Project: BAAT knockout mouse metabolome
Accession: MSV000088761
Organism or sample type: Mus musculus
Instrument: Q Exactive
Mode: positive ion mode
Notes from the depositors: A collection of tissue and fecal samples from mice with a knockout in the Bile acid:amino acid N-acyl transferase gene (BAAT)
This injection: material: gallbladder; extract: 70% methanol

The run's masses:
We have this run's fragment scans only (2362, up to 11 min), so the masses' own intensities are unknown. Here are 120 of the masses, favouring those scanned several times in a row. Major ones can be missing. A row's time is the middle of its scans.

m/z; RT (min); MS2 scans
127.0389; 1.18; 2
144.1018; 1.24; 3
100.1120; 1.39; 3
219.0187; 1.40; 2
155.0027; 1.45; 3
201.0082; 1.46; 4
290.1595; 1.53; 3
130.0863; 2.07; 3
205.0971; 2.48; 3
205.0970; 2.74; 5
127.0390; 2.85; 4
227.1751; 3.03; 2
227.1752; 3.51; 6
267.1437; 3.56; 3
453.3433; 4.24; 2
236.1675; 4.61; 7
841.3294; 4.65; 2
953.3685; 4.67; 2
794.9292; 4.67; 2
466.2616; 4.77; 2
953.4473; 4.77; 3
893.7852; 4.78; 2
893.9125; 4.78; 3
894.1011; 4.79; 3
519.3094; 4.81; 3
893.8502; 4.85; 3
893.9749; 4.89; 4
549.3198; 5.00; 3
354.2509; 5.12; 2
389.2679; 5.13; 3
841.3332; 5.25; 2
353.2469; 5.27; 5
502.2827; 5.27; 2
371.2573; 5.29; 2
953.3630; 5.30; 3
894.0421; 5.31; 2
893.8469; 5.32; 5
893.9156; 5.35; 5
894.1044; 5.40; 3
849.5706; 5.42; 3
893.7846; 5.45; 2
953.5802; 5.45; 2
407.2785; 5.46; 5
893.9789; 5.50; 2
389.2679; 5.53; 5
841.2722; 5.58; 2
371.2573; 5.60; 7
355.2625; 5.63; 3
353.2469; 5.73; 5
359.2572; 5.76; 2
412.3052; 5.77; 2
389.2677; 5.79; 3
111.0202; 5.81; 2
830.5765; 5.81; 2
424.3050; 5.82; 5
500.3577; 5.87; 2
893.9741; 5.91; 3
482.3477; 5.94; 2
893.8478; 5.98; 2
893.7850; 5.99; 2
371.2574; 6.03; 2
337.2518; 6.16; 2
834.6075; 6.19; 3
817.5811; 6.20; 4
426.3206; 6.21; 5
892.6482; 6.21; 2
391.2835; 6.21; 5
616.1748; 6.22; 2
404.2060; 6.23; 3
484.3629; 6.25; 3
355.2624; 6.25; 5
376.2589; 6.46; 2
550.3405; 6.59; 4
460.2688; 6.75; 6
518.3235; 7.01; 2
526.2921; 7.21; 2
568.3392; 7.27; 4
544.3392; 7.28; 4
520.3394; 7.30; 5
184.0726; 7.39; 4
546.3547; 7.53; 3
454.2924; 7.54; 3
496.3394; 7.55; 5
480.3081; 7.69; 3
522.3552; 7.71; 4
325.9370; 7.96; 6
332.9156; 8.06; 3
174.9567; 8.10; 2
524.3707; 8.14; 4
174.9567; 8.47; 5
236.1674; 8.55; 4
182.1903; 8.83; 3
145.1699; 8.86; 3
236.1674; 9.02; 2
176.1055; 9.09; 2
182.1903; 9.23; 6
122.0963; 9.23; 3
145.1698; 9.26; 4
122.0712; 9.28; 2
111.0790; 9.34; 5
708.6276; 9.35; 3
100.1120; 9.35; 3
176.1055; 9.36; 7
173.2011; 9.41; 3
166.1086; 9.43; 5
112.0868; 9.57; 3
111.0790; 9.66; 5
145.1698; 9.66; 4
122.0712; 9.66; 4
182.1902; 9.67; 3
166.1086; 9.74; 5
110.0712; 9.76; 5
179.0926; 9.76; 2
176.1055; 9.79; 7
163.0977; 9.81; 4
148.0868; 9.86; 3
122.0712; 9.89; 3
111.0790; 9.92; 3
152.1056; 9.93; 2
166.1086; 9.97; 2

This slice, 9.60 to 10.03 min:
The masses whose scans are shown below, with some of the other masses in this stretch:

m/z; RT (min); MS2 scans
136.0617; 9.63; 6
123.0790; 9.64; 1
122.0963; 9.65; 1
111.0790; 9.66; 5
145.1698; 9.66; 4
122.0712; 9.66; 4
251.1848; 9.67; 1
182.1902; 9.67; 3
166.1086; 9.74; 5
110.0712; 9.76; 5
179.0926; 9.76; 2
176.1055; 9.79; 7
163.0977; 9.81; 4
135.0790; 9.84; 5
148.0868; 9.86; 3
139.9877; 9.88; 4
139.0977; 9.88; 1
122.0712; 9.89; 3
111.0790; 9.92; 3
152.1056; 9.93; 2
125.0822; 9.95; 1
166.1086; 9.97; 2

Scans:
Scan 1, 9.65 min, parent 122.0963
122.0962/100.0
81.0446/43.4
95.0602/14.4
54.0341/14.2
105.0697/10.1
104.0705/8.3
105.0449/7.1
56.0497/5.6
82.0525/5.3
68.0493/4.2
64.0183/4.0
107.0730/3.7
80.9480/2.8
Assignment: Likely formula C8H11N ([M+H]+, ion C8H12N+).

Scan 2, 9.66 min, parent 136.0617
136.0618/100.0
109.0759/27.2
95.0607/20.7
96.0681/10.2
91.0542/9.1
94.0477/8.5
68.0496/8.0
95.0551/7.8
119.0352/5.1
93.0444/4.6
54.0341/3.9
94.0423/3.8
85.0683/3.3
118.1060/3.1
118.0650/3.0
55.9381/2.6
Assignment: Composition C5H6N5+; not identified further.

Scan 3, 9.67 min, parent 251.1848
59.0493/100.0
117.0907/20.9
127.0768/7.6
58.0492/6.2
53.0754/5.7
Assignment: Tentatively Tetrapropylene glycol, CC(O)COC(C)COC(C)COC(C)CO (C12H26O5, [M+H]+). Class: Organooxygen compounds.
Peak formulas, by exact mass:
- 59.0493 C3H7O+
- 117.0907 C6H13O2+
Possible structures for C12H26O5 [M+H]+ (probability):
- Tetrapropylene glycol, CC(O)COC(C)COC(C)COC(C)CO: 0.66
- COCCOC(C)COC(C)COC(C)CO: 0.04
- CC(O)COC(C)COCC(C)OCC(C)O: 0.03
- something else: 0.27

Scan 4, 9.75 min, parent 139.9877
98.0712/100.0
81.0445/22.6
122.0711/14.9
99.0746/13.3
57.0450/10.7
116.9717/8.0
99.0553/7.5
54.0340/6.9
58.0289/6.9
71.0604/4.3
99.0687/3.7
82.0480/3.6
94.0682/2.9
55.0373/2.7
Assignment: No confident formula. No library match.

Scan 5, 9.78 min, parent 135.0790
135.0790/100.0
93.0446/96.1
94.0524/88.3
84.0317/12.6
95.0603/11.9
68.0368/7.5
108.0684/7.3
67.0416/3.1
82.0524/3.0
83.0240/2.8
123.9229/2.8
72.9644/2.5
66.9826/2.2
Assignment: By mass alone: 95.0603 C5H7N2+, 93.0446 C5H5N2+. No confident formula. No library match.

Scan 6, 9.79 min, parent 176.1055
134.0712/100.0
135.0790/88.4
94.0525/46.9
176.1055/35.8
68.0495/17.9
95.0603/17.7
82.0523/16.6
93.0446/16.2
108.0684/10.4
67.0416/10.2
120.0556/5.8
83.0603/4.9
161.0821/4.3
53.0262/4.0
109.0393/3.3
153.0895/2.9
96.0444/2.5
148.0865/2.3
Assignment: By mass alone: 134.0712 C7H8N3+, 120.0556 C6H6N3+, 68.0495 C4H6N+. No confident formula. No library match.

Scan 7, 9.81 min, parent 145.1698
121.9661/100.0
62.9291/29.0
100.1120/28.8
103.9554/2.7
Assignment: Likely formula C8H20N2 ([M+H]+, ion C8H21N2+). Much of the strong signal is not assigned to this ion.

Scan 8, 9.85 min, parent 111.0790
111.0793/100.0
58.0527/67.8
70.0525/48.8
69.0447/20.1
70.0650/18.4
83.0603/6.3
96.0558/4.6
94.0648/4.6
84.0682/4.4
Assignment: By mass alone: 96.0558 C4H6N3+, 83.0603 C4H7N2+, 70.0650 C4H8N+, 69.0447 C3H5N2+. No confident formula. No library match.

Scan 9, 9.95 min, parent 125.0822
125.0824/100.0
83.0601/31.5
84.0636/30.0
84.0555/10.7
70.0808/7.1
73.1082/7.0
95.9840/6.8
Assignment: By mass alone: 84.0555 C3H6N3+, 83.0601 C4H7N2+. No confident formula. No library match.

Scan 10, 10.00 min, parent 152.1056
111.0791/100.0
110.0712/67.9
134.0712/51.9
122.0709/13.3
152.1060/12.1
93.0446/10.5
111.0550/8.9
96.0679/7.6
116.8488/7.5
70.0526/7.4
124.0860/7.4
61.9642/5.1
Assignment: By mass alone: 122.0709 C6H8N3+, 110.0712 C5H8N3+, 93.0446 C5H5N2+. No confident formula. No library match.

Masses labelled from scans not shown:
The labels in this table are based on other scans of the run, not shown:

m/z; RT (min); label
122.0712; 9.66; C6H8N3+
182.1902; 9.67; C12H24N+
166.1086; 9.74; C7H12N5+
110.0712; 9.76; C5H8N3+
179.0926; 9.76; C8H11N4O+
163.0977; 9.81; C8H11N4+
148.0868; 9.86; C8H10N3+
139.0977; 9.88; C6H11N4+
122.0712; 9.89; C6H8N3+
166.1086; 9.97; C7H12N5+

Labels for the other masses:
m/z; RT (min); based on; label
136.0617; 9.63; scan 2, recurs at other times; probably C5H6N5+ (perhaps background, or a peak's tail)
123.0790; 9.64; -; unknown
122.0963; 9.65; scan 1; probably C8H11N [M+H]+
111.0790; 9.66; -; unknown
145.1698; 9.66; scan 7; probably C8H20N2 [M+H]+ (the spectrum may be mixed)
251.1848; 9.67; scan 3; tentatively Tetrapropylene glycol, C12H26O5 [M+H]+, usually a lab contaminant
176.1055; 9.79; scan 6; unknown
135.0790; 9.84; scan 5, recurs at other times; unknown (perhaps background, or a peak's tail)
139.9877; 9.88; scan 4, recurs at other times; unknown (perhaps background, or a peak's tail)
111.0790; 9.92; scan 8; unknown
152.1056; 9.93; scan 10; unknown
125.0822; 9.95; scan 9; unknown